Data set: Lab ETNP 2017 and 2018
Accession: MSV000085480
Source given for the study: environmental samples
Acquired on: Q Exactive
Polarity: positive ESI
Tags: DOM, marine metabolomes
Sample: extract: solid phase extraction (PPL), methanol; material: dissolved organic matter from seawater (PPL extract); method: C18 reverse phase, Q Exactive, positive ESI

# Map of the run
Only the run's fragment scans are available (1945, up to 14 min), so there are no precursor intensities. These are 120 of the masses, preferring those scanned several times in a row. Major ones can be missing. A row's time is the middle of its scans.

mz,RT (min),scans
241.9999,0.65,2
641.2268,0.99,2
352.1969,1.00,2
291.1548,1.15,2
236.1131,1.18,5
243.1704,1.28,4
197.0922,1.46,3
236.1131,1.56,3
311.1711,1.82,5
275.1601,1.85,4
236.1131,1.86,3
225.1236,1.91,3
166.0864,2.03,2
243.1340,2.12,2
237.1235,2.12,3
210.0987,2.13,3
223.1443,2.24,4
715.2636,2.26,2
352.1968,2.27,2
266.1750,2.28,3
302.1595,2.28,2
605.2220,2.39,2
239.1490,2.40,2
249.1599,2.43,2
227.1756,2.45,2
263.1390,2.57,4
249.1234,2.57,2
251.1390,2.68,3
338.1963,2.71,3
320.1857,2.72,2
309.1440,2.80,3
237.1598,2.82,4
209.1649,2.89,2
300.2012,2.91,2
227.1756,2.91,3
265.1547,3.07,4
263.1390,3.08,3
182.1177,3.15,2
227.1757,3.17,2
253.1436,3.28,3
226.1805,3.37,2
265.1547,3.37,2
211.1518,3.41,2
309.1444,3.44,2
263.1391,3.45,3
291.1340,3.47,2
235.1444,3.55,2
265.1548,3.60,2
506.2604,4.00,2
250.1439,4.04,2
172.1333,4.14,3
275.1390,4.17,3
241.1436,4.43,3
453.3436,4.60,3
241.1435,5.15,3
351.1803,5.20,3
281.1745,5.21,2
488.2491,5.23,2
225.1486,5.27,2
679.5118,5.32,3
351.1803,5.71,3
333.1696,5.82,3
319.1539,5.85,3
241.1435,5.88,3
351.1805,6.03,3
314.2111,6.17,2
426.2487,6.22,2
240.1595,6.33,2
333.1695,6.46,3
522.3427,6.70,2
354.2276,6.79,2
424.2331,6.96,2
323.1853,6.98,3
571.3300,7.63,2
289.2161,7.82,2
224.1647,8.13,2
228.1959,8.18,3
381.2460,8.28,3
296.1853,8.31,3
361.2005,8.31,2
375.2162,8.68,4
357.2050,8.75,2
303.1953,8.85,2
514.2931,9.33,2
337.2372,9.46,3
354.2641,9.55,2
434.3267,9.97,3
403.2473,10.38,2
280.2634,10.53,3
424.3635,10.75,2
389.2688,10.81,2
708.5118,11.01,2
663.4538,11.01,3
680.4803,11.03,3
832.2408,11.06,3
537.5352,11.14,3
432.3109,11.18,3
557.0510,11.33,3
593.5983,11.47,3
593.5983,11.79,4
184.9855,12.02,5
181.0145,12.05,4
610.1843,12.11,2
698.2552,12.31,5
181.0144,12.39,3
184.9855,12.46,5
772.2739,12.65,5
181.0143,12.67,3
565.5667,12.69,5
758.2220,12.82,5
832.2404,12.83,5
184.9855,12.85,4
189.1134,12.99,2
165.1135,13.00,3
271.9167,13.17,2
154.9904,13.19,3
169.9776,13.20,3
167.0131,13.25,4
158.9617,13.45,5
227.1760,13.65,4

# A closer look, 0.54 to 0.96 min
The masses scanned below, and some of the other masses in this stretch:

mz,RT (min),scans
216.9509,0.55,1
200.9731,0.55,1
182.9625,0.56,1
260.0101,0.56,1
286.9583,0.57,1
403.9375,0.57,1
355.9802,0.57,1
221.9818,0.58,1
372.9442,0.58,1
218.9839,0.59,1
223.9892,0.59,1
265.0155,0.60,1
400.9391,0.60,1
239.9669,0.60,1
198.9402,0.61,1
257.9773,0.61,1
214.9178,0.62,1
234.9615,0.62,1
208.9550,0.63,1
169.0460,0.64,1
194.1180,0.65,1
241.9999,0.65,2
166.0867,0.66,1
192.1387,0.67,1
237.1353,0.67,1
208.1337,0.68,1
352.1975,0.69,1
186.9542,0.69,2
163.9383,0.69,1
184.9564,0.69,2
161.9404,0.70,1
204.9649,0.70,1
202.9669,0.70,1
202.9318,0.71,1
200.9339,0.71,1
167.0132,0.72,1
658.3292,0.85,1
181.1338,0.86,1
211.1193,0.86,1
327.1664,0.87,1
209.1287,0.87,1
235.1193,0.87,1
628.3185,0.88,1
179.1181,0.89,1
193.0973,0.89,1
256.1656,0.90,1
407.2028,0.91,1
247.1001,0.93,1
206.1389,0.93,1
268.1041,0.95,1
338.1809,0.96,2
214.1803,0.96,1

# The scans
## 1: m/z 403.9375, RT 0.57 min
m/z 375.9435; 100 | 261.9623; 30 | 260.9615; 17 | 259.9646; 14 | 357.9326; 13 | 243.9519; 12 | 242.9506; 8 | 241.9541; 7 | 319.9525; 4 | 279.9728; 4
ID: Likely inorganic or metal-containing ion.

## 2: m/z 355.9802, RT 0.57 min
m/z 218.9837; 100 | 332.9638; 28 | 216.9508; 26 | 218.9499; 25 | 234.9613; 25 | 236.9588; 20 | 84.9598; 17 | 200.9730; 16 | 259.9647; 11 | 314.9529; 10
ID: Likely inorganic or metal-containing ion.

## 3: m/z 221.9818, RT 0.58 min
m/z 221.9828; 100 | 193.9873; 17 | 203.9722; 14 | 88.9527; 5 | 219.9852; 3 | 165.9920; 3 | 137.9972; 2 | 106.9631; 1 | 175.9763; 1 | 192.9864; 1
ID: Precursor loses H2O to 203.9722, CO to 193.9873.

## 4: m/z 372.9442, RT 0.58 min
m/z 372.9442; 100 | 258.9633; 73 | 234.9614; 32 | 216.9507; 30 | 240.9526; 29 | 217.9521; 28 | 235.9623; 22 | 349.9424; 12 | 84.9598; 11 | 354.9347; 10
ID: Likely inorganic or metal-containing ion.

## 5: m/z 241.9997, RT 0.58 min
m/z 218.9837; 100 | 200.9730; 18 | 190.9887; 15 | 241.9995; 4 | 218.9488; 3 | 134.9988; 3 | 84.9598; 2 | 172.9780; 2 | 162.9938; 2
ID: Likely inorganic or metal-containing ion.

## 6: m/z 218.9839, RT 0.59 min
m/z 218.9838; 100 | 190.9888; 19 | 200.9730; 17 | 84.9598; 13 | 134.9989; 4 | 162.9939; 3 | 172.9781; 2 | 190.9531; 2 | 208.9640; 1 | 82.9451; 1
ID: Reads as calcium adduct ion (CaC8H5NO4+).

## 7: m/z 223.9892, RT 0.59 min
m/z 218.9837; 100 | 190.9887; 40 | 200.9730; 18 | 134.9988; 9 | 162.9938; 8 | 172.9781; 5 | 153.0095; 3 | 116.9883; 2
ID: Likely metal adduct ion.

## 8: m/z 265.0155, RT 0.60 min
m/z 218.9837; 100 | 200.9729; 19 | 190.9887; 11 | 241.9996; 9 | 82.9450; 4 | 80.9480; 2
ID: Likely metal adduct ion.

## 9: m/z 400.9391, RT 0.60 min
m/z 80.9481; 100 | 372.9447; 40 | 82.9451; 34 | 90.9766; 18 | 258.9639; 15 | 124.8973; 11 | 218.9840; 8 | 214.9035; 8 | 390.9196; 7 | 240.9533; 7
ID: Likely inorganic or metal-containing ion.

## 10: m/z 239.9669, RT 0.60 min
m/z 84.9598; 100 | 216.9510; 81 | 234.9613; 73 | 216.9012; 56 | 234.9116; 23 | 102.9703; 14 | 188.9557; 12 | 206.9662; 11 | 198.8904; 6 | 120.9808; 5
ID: Likely inorganic or metal-containing ion.

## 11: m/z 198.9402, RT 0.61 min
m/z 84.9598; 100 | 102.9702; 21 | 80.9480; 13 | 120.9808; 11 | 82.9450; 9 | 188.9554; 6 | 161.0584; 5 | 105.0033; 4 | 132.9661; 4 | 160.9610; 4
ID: Likely inorganic or metal-containing ion.

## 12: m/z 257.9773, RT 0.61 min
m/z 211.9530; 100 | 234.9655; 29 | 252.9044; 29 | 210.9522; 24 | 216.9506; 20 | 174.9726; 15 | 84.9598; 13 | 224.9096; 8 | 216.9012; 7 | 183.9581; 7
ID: Likely inorganic or metal-containing ion.

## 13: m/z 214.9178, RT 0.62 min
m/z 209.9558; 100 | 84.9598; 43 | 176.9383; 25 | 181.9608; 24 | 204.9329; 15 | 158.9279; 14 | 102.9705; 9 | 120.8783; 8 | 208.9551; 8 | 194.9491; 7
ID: Likely inorganic or metal-containing ion.

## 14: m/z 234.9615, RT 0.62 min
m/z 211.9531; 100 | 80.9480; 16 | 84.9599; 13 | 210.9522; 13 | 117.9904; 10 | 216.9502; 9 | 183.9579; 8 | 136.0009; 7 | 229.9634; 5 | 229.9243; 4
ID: Likely inorganic or metal-containing ion.

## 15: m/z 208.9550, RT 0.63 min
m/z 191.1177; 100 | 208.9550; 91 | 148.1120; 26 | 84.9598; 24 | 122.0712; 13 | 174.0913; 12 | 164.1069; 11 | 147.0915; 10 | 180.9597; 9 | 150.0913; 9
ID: Unassigned.

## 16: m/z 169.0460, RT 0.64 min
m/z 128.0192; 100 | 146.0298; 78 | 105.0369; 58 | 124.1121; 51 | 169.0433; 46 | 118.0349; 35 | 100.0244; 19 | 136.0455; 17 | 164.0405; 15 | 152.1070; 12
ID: Reads as magnesium adduct ion (MgC5H9N2O3+).

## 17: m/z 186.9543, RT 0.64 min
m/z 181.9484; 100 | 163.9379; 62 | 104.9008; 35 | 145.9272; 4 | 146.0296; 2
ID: Likely inorganic or metal-containing ion.

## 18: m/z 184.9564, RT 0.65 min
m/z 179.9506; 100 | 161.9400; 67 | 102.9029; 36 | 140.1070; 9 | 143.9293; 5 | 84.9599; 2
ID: Likely inorganic or metal-containing ion.

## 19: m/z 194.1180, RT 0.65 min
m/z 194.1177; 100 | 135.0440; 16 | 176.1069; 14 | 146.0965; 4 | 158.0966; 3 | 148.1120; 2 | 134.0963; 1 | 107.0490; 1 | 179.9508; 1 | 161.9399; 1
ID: Fragment formulas: 176.1069 C11H14NO+, 158.0966 C11H12N+, 148.1120 C10H14N+, 146.0965 C10H12N+, 135.0440 C8H7O2+, 134.0963 C9H12N+. C11H16NO2+; most likely C11H15NO2 as [M+H]+. No structure assigned.

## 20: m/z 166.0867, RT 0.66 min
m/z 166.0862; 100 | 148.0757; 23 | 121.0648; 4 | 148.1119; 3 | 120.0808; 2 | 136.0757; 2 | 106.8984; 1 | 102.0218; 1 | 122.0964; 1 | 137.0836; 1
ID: Assigned ions: 148.0757 C9H10NO+, 136.0757 C8H10NO+, 121.0648 C8H9O+, 120.0808 C8H10N+. C9H12NO2+; most likely C9H11NO2 as [M+H]+. No structure assigned.

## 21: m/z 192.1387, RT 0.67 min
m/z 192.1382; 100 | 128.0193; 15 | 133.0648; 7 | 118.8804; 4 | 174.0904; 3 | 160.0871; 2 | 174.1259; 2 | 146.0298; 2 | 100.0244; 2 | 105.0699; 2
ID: Peaks explained: 133.0648 C9H9O+, 105.0699 C8H9+. Ion formula C12H18NO+; adduct and structure open.

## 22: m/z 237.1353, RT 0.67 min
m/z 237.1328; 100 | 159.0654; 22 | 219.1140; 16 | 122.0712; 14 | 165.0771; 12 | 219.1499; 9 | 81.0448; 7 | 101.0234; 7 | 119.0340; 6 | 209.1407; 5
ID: Precursor loses CO to 209.1407. Fragments with one fitting formula: 122.0712 C6H8N3+, 119.0340 C4H7O4+, 81.0448 C4H5N2+.

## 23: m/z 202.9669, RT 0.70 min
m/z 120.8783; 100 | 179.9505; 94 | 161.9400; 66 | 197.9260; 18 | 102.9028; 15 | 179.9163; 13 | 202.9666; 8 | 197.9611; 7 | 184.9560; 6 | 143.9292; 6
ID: Likely inorganic or metal-containing ion.

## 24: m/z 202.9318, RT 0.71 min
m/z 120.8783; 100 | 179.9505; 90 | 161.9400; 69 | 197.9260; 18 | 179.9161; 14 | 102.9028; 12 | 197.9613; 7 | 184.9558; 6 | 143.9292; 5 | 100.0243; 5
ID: Likely inorganic or metal-containing ion.

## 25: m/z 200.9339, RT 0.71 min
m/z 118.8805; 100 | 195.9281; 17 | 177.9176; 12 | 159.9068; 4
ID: Likely inorganic or metal-containing ion.

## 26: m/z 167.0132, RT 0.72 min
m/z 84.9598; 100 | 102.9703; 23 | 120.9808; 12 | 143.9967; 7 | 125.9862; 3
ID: Likely inorganic or metal-containing ion.

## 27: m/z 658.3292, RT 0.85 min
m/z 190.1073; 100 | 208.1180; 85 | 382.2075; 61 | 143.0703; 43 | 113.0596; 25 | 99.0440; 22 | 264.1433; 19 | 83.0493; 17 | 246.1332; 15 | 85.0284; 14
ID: Tentative formulas, best first: C28H52NO16+, score 0.57. The first would be C28H48O16 as [M+NH4]+. Assuming C28H52NO16+: assigned product ions: 208.1180 C8H18NO5+, 190.1073 C8H16NO4+.

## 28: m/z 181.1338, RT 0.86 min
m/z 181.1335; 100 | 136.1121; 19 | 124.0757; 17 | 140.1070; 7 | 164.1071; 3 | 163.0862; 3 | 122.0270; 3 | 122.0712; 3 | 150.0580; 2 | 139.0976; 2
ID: Peaks explained: 164.1071 C10H14NO+, 140.1070 C8H14NO+, 136.1121 C9H14N+, 124.0757 C7H10NO+. Ion formula C10H17N2O+; adduct and structure open.

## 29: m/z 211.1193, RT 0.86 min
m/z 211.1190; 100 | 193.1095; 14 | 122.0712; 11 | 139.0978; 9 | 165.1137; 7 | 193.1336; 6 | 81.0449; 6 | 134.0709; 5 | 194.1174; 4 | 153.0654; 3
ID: Fragment formulas: 165.1137 C8H13N4+, 139.0978 C6H11N4+, 122.0712 C6H8N3+. Best ion formula, uncertain: C9H15N4O2+.
Possible structures for C9H14N4O2 [M+H]+ (probability): Cc1nc(N)nc(NC(=O)C(C)O)c1C (in silico) 0.13; not listed 0.87

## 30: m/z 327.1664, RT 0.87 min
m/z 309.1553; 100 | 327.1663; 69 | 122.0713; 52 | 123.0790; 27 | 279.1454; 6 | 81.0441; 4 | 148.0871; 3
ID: Fragment formulas: 309.1553 C14H21N4O4+, 279.1454 C13H19N4O3+, 122.0713 C6H8N3+. Best ion formula, uncertain: C14H23N4O5+.

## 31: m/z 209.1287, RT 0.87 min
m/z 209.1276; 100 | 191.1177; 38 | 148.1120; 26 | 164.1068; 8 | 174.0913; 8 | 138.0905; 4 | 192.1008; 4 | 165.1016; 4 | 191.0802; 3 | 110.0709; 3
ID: Ion formula C11H17N2O2+; adduct and structure open.

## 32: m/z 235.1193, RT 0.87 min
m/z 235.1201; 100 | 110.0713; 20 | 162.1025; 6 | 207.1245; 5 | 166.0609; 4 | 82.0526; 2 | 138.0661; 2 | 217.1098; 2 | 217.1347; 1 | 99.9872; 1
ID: Fragments: 207.1245 C10H15N4O+, 162.1025 C9H12N3+, 110.0713 C5H8N3+. [M+H]+ of C11H14N4O2. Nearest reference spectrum Cyclo(his-pro), O=C1NC(Cc2cnc[nH]2)C(=O)N2CCCC12; the fit is partial, so an isomer is as likely.

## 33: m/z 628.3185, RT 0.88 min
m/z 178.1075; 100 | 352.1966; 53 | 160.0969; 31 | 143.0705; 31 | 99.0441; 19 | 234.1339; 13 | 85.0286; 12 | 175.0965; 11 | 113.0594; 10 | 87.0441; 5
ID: Tentative formulas, best first: C27H50NO15+, score 0.80. The first would be C27H46O15 as [M+NH4]+. Assuming C27H50NO15+: assigned product ions: 352.1966 C15H30NO8+, 178.1075 C7H16NO4+, 160.0969 C7H14NO3+.

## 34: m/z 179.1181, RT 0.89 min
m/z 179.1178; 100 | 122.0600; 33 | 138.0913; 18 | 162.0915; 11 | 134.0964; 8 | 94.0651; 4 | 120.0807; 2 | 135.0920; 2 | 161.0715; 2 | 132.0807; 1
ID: Fragments: 162.0915 C10H12NO+, 138.0913 C8H12NO+, 134.0964 C9H12N+, 122.0600 C7H8NO+. Ion formula C10H15N2O+; adduct and structure open.

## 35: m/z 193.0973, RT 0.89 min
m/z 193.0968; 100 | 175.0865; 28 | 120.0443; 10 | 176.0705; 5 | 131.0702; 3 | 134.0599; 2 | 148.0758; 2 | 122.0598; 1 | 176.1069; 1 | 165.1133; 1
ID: Fragment formulas: 176.0705 C10H10NO2+, 175.0865 C10H11N2O+, 134.0599 C8H8NO+, 120.0443 C7H6NO+. Ion formula C10H13N2O2+; adduct and structure open.

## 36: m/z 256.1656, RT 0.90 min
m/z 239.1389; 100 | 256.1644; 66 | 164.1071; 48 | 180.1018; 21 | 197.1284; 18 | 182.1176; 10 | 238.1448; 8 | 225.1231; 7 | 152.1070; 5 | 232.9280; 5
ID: Peaks explained: 239.1389 C12H19N2O3+, 180.1018 C10H14NO2+, 164.1071 C10H14NO+. Ion formula C12H22N3O3+; adduct and structure open.

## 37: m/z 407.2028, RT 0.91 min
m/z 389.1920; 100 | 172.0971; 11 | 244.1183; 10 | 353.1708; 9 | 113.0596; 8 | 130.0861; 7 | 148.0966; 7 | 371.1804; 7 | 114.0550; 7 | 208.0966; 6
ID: Assigned product ions: 389.1920 C17H29N2O8+, 244.1183 C11H18NO5+, 172.0971 C8H14NO3+. Best ion formula, uncertain: C17H31N2O9+.

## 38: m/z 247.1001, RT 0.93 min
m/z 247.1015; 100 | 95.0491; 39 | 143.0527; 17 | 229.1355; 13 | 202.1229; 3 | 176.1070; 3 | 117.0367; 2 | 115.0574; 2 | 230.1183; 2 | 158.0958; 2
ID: Fragments with one fitting formula: 158.0958 C11H12N+, 95.0491 C6H7O+.

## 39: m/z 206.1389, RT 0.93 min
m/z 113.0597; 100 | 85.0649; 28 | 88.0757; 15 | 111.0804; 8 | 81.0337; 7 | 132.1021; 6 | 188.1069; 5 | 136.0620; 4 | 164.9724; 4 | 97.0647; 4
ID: Fragments: 113.0597 C6H9O2+, 111.0804 C7H11O+, 88.0757 C4H10NO+, 85.0649 C5H9O+. Ion formula C9H20NO4+; adduct and structure open.

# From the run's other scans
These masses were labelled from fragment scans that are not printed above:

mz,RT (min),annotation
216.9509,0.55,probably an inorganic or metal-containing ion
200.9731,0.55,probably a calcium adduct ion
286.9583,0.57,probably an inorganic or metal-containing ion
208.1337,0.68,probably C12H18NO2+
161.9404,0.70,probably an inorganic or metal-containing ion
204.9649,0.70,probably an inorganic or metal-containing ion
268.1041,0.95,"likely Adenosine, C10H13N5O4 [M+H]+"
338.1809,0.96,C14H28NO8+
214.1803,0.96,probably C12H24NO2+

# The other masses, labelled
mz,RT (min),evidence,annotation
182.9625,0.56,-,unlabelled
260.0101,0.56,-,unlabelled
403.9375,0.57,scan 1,probably an inorganic or metal-containing ion
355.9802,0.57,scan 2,probably an inorganic or metal-containing ion
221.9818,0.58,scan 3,unlabelled
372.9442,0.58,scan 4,probably an inorganic or metal-containing ion
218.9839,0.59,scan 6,probably a calcium adduct ion
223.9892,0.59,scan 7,probably a metal adduct ion
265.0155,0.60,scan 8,probably a metal adduct ion
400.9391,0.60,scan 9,probably an inorganic or metal-containing ion
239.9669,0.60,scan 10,probably an inorganic or metal-containing ion
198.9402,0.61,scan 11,probably an inorganic or metal-containing ion
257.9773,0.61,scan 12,probably an inorganic or metal-containing ion
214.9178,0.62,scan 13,probably an inorganic or metal-containing ion
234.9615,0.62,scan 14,probably an inorganic or metal-containing ion
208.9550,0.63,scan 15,unlabelled
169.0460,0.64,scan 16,probably a magnesium adduct ion
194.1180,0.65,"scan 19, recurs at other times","probably C11H15NO2 [M+H]+ (perhaps background, or a peak's tail)"
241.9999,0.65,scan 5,probably an inorganic or metal-containing ion
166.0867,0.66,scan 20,probably C9H11NO2 [M+H]+
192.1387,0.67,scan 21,probably C12H18NO+
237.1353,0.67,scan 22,unlabelled
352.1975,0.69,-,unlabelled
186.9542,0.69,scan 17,probably an inorganic or metal-containing ion
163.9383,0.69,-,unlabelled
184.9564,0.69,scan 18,probably an inorganic or metal-containing ion
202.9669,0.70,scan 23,probably an inorganic or metal-containing ion
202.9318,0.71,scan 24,probably an inorganic or metal-containing ion
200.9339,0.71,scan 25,probably an inorganic or metal-containing ion
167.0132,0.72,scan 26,probably an inorganic or metal-containing ion
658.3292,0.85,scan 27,unlabelled
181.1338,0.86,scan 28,C10H17N2O+
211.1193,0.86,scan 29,tentatively C9H15N4O2+
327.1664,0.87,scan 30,tentatively C14H23N4O5+
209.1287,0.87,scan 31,C11H17N2O2+
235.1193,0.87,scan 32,"tentatively Cyclo(his-pro) or an isomer, C11H14N4O2 [M+H]+"
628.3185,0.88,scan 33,unlabelled
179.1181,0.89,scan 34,C10H15N2O+
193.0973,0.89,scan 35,C10H13N2O2+
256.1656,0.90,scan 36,C12H22N3O3+
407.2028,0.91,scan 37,tentatively C17H31N2O9+
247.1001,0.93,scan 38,unlabelled
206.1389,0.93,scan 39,C9H20NO4+